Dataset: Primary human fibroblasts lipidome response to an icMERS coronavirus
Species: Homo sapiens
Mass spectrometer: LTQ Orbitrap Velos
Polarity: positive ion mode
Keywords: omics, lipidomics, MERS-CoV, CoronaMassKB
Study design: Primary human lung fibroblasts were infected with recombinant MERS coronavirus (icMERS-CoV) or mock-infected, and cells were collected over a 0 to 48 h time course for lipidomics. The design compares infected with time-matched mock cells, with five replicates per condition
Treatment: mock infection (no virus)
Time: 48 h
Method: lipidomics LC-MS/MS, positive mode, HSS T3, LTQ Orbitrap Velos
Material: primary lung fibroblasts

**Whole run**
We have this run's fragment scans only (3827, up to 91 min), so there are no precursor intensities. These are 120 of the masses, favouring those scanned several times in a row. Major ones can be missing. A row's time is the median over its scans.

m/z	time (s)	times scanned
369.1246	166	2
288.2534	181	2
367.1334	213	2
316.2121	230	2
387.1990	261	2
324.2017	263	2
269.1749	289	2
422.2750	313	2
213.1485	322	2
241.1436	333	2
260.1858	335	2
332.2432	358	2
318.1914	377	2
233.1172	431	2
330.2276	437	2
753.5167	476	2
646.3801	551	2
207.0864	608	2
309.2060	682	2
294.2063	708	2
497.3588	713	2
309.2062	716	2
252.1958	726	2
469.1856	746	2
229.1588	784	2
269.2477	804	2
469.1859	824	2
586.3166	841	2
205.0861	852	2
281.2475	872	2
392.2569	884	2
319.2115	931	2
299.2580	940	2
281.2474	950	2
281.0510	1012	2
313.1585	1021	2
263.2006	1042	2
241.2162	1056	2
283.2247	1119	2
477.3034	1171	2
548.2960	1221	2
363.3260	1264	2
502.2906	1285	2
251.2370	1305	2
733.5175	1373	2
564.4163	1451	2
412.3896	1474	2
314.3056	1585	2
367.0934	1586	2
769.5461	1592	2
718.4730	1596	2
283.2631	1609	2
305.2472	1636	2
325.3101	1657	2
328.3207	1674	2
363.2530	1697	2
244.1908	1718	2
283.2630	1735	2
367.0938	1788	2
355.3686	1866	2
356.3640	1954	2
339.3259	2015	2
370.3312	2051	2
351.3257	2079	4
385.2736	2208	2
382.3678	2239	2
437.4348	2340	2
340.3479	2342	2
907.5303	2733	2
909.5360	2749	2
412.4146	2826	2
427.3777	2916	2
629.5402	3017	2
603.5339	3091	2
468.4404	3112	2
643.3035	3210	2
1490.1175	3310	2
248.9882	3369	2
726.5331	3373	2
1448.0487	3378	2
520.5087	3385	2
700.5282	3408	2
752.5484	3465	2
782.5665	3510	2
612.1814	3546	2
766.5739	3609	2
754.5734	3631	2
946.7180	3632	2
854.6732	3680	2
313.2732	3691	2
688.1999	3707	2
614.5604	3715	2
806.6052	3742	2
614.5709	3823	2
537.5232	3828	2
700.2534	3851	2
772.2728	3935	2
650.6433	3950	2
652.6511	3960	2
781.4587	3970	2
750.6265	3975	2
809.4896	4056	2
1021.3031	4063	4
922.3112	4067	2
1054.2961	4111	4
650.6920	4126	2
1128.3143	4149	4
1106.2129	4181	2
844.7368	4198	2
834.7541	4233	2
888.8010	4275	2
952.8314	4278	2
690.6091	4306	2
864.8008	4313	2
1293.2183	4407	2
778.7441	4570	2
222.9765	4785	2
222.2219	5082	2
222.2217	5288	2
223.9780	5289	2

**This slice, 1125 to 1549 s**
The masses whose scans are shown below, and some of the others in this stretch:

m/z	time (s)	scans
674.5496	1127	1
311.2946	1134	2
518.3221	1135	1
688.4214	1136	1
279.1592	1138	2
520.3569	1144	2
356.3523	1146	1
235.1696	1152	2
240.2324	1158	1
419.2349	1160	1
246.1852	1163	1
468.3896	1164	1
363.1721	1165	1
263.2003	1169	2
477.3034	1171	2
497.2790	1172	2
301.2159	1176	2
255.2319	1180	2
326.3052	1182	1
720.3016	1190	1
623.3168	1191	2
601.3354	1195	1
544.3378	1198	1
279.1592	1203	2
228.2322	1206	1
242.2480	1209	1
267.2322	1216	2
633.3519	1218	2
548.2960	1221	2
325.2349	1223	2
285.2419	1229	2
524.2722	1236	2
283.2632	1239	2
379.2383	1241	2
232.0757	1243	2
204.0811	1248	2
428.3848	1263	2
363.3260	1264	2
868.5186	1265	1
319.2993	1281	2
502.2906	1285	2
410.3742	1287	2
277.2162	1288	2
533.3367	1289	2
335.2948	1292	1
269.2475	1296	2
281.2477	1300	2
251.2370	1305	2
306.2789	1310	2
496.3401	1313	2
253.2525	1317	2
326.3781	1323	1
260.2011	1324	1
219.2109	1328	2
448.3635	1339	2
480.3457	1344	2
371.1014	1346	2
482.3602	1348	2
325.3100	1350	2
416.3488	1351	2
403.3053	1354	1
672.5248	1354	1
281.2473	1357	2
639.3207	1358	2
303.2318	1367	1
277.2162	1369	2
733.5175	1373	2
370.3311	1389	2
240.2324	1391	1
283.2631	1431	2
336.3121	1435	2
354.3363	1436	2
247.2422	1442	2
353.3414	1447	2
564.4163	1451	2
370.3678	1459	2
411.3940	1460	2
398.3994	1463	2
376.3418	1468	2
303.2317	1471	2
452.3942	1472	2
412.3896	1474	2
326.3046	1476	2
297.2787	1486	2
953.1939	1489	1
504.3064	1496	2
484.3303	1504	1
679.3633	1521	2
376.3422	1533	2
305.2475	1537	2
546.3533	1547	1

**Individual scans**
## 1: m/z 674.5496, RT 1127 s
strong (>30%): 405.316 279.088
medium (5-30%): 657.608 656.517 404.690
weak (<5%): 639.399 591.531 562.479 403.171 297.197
Ranked ion formulas (unconfirmed): C37H76N3O5S+, score 0.26.

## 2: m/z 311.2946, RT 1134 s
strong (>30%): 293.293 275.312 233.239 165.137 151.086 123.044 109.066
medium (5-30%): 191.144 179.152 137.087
Tentative composition C20H39O2+. Some main peaks are unassigned, so the spectrum may be mixed.

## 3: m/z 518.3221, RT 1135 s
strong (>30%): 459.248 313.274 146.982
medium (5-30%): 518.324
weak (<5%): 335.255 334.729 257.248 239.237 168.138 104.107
C24H50NNaO7P+; most likely C24H50NO7P as [M+Na]+. No structure assigned.
Peak assignments: 146.982 = C2H5NaO4P+; 313.274 = C19H37O3+; 459.248 = C21H41NaO7P+ loss of C3H9N; 518.324 = C24H50NNaO7P+ precursor

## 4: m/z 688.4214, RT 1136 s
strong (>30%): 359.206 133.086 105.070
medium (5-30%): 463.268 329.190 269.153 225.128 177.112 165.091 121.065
Small ions: 133.086 C6H13O3+, 105.070 C8H9+. Ranked ion formulas (unconfirmed): C42H58NO7+, score 0.36.

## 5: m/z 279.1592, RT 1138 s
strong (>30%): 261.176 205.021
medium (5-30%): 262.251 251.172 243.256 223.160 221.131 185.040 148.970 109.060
The ion is C16H23O4+. This scan alone may not settle the call. Some main peaks are unassigned, so the spectrum may be mixed.

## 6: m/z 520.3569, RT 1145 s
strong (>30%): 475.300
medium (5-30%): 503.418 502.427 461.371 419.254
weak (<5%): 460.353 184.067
Tentative composition C30H51NO4P+. This scan alone may not settle the call.

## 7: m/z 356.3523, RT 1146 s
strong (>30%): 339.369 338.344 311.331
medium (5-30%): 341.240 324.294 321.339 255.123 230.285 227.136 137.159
The ion is C22H46NO2+.

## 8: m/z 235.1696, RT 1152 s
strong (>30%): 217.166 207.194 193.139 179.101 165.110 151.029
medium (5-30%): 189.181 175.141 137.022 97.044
The ion is C15H23O2+. This scan alone may not settle the call. Some main peaks are unassigned, so the spectrum may be mixed.

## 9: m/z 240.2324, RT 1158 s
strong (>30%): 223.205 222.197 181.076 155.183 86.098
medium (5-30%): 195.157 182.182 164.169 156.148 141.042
The ion is C15H30NO+. Some main peaks are unassigned, so the spectrum may be mixed.

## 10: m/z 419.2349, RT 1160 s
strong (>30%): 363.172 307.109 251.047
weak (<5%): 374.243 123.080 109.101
[M+H]+ of C24H35O4P; a weak lead is CC(C)(C)c1ccc(OP(=O)(O)Oc2ccccc2C(C)(C)C)c(C(C)(C)C)c1 or something close to it.
Ranked candidates for C24H35O4P [M+H]+: CC(C)(C)c1ccc(OP(=O)(O)Oc2ccccc2C(C)(C)C)c(C(C)(C)C)c1 (11%); CC(C)(C)c1ccc(OP(=O)(O)Oc2ccc(C(C)(C)C)cc2C(C)(C)C)cc1 (in silico) (5%); other (84%)
Peak assignments: 251.047 = C12H12O4P+; 307.109 = C16H20O4P+; 363.172 = C20H28O4P+ loss of C4H8

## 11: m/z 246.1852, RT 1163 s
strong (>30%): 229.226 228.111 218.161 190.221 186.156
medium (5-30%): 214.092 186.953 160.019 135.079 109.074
Tentative composition C16H24NO+. This scan alone may not settle the call. Some main peaks are unassigned, so the spectrum may be mixed.

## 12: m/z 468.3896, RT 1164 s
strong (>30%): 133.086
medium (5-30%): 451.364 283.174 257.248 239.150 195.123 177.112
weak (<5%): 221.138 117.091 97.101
[M+NH4]+ of C24H50O7; a weak lead is Hexaethylene glycol monododecyl ether, CCCCCCCCCCCCOCCOCCOCCOCCOCCOCCO or something close to it.
Ranked candidates for C24H50O7 [M+NH4]+: Hexaethylene glycol monododecyl ether, CCCCCCCCCCCCOCCOCCOCCOCCOCCOCCO (34%); other (66%)
Peak assignments: 117.091 = C6H13O2+; 195.123 = C8H19O5+; 239.150 = C10H23O6+; 257.248 = C16H33O2+; 283.174 = C12H27O7+; 451.364 = C24H51O7+ loss of NH3

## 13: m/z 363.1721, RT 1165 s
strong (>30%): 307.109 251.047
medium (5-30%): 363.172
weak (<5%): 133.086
C20H28O4P+; most likely C20H27O4P as [M+H]+. No structure assigned. Likely class: Organic phosphoric acids and derivatives.
Ranked candidates for C20H27O4P [M+H]+: bis(4-tert-butylphenyl) hydrogen phosphate, CC(C)(C)c1ccc(OP(=O)(O)Oc2ccc(C(C)(C)C)cc2)cc1 (28%); bis(2-tert-butylphenyl) hydrogen phosphate, CC(C)(C)c1ccccc1OP(=O)(O)Oc1ccccc1C(C)(C)C (8%); other (64%)
Peak assignments: 251.047 = C12H12O4P+; 307.109 = C16H20O4P+ loss of C4H8; 363.172 = C20H28O4P+ precursor

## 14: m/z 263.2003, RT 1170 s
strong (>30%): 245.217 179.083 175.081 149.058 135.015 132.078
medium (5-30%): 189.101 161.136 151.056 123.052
The ion is C17H27O2+. This scan alone may not settle the call. Some main peaks are unassigned, so the spectrum may be mixed.

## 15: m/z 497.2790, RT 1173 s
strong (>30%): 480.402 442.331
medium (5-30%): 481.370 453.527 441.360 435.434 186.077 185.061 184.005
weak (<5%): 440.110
Tentative composition C24H41N4O5S+. This scan alone may not settle the call. Some main peaks are unassigned, so the spectrum may be mixed.

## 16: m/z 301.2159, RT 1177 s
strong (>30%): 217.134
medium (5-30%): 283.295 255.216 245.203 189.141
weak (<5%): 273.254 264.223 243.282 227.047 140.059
The ion is C20H29O2+. This scan alone may not settle the call. Some main peaks are unassigned, so the spectrum may be mixed.

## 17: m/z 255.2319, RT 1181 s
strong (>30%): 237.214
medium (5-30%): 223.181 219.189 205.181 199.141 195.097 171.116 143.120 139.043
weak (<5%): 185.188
Tentative composition C16H31O2+. Some main peaks are unassigned, so the spectrum may be mixed.

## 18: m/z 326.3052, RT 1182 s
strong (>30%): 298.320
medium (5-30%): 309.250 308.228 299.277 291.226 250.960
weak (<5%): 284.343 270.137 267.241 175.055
The ion is C20H40NO2+. Some main peaks are unassigned, so the spectrum may be mixed.

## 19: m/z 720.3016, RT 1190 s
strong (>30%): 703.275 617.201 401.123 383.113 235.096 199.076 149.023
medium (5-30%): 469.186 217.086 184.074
Tentative composition C39H46NO12+.
Peak assignments: 149.023 = C8H5O3+; 199.076 = C13H11O2+; 217.086 = C13H13O3+; 235.096 = C13H15O4+; 383.113 = C21H19O7+; 401.123 = C21H21O8+; 469.186 = C26H29O8+; 617.201 = C34H33O11+; 703.275 = C39H43O12+ loss of NH3

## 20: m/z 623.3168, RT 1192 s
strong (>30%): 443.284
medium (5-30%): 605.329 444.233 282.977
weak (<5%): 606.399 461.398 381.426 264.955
The ion is C27H53NaO12P+. This scan alone may not settle the call.

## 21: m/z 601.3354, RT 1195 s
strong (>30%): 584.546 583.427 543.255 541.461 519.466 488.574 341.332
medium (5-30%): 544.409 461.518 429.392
The ion is C27H54O12P+. Another ion of the same compound would help confirm this. Some main peaks are unassigned, so the spectrum may be mixed.

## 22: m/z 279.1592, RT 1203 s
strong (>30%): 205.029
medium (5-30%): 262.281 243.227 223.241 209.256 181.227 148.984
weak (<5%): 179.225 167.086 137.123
The ion is C16H23O4+. This scan alone may not settle the call. Some main peaks are unassigned, so the spectrum may be mixed.

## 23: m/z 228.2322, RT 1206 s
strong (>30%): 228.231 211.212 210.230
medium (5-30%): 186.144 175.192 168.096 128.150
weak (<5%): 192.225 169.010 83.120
Tentative composition C14H30NO+. This scan alone may not settle the call.

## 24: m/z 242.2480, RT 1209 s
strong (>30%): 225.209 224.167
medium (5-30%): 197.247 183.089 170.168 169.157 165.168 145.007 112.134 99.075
Tentative composition C15H32NO+. This scan alone may not settle the call.

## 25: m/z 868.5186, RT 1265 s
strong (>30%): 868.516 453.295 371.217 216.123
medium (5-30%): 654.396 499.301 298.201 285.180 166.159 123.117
Small ions: 166.159 C11H20N+, 123.117 C9H15+.

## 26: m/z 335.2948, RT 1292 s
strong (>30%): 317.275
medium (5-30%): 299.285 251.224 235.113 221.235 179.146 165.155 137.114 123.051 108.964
Tentative composition C22H39O2+. This scan alone may not settle the call. Some main peaks are unassigned, so the spectrum may be mixed.

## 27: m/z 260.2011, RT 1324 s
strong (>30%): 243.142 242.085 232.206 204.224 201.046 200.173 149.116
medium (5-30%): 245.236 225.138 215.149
Precursor loses CO to 232.206.

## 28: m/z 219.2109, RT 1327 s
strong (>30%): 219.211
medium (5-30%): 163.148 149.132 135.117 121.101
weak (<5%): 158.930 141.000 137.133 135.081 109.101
The ion is C16H27+.
Peak assignments: 109.101 = C8H13+; 121.101 = C9H13+ loss of C7H14; 135.117 = C10H15+ loss of C6H12; 137.133 = C10H17+ loss of C6H10; 149.132 = C11H17+ loss of C5H10; 163.148 = C12H19+ loss of C4H8; 219.211 = C16H27+ precursor

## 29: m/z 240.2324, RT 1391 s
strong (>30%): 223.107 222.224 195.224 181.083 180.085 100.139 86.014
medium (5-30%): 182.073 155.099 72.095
Not annotated.

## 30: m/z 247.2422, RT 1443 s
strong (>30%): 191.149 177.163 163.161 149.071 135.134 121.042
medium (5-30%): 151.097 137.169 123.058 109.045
The ion is C18H31+. This scan alone may not settle the call. Some main peaks are unassigned, so the spectrum may be mixed.

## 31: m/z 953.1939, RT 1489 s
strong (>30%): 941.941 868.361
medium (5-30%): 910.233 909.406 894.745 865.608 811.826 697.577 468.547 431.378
Tentative composition C29H48N8O20P3S+. Another ion of the same compound would help confirm this. Some main peaks are unassigned, so the spectrum may be mixed.

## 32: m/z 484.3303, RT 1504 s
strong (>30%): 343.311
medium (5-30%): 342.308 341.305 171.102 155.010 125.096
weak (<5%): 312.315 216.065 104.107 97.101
Precursor loses C2H8NO4P to 343.311. Small ions: 171.102 C9H15O3+, 125.096 C8H13O+.

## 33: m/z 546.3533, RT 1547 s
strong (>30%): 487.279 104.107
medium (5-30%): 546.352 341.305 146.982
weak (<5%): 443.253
[M+Na]+ of LPC 18:0, C26H54NO7P; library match, given at the level the spectrum supports.
Peak assignments: 104.107 = C5H14NO+; 146.982 = C2H5NaO4P+; 341.305 = C21H41O3+; 443.253 = C21H41NaO6P+; 487.279 = C23H45NaO7P+ loss of C3H9N; 546.352 = C26H54NNaO7P+ precursor

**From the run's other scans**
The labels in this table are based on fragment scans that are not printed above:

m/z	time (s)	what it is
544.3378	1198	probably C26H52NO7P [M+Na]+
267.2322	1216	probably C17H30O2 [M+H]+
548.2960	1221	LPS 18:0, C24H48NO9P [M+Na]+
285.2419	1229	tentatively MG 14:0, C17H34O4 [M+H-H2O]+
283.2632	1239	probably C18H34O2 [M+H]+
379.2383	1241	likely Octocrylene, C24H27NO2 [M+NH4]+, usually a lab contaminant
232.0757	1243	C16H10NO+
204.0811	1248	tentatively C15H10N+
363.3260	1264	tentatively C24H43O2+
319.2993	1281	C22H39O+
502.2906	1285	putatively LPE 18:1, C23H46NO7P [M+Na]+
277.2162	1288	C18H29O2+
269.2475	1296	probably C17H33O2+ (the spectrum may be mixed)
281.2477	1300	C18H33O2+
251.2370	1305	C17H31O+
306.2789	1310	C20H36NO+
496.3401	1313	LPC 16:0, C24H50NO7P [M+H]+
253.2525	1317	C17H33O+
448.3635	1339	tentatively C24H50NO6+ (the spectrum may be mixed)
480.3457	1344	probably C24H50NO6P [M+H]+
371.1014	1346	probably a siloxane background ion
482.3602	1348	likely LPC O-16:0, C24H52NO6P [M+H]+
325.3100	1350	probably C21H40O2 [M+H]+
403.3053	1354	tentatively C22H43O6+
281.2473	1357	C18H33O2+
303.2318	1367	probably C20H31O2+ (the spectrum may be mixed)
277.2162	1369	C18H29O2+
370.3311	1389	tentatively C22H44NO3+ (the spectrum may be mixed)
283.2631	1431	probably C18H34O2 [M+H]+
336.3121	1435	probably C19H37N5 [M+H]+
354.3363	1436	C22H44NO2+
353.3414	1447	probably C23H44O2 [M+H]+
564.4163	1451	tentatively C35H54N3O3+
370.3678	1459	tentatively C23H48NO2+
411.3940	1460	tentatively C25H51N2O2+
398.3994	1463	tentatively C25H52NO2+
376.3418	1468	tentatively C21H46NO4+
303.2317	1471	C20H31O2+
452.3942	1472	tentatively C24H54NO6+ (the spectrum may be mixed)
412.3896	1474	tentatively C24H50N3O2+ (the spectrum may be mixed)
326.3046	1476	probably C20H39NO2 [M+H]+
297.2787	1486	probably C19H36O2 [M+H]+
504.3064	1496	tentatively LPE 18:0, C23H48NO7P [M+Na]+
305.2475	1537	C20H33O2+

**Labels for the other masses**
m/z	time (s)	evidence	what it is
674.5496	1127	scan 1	unknown
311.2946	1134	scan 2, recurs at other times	tentatively C20H39O2+ (the spectrum may be mixed) (perhaps background, or a peak's tail)
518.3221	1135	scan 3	probably C24H50NO7P [M+Na]+
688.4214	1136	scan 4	unknown
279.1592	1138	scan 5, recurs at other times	probably C16H23O4+ (the spectrum may be mixed) (perhaps background, or a peak's tail)
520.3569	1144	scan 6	tentatively C30H51NO4P+
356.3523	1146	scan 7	probably C22H46NO2+
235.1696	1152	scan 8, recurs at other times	probably C15H23O2+ (the spectrum may be mixed) (perhaps background, or a peak's tail)
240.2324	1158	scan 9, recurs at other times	probably C15H30NO+ (the spectrum may be mixed) (perhaps background, or a peak's tail)
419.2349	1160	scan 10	tentatively CC(C)(C)c1ccc(OP(=O)(O)Oc2ccccc2C(C)(C)C)c(C(C)(C)C)c1 or an isomer, C24H35O4P [M+H]+, usually a lab contaminant
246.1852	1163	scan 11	tentatively C16H24NO+ (the spectrum may be mixed)
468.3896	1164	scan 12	tentatively Hexaethylene glycol monododecyl ether or an isomer, C24H50O7 [M+NH4]+, usually a lab contaminant
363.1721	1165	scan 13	probably C20H27O4P [M+H]+
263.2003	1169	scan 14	probably C17H27O2+ (the spectrum may be mixed)
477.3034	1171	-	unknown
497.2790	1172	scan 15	tentatively C24H41N4O5S+ (the spectrum may be mixed)
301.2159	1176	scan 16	probably C20H29O2+ (the spectrum may be mixed)
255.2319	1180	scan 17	tentatively C16H31O2+ (the spectrum may be mixed)
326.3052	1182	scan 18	probably C20H40NO2+ (the spectrum may be mixed)
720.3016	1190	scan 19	tentatively C39H46NO12+
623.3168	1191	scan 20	probably C27H53NaO12P+
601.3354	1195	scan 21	probably C27H54O12P+ (the spectrum may be mixed)
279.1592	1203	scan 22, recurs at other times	probably C16H23O4+ (the spectrum may be mixed) (perhaps background, or a peak's tail)
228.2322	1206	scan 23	tentatively C14H30NO+
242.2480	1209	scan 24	tentatively C15H32NO+
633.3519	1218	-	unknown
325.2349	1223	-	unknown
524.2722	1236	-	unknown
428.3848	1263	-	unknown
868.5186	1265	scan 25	unknown
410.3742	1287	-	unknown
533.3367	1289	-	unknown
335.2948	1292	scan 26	tentatively C22H39O2+ (the spectrum may be mixed)
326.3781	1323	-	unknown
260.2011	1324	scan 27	unknown
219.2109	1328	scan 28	C16H27+
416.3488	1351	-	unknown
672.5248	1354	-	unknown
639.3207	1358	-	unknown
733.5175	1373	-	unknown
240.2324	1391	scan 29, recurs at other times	unknown (perhaps background, or a peak's tail)
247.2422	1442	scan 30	probably C18H31+ (the spectrum may be mixed)
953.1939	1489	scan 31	tentatively C29H48N8O20P3S+ (the spectrum may be mixed)
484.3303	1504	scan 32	unknown
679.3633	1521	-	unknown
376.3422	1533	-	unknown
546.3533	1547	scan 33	putatively LPC 18:0, C26H54NO7P [M+Na]+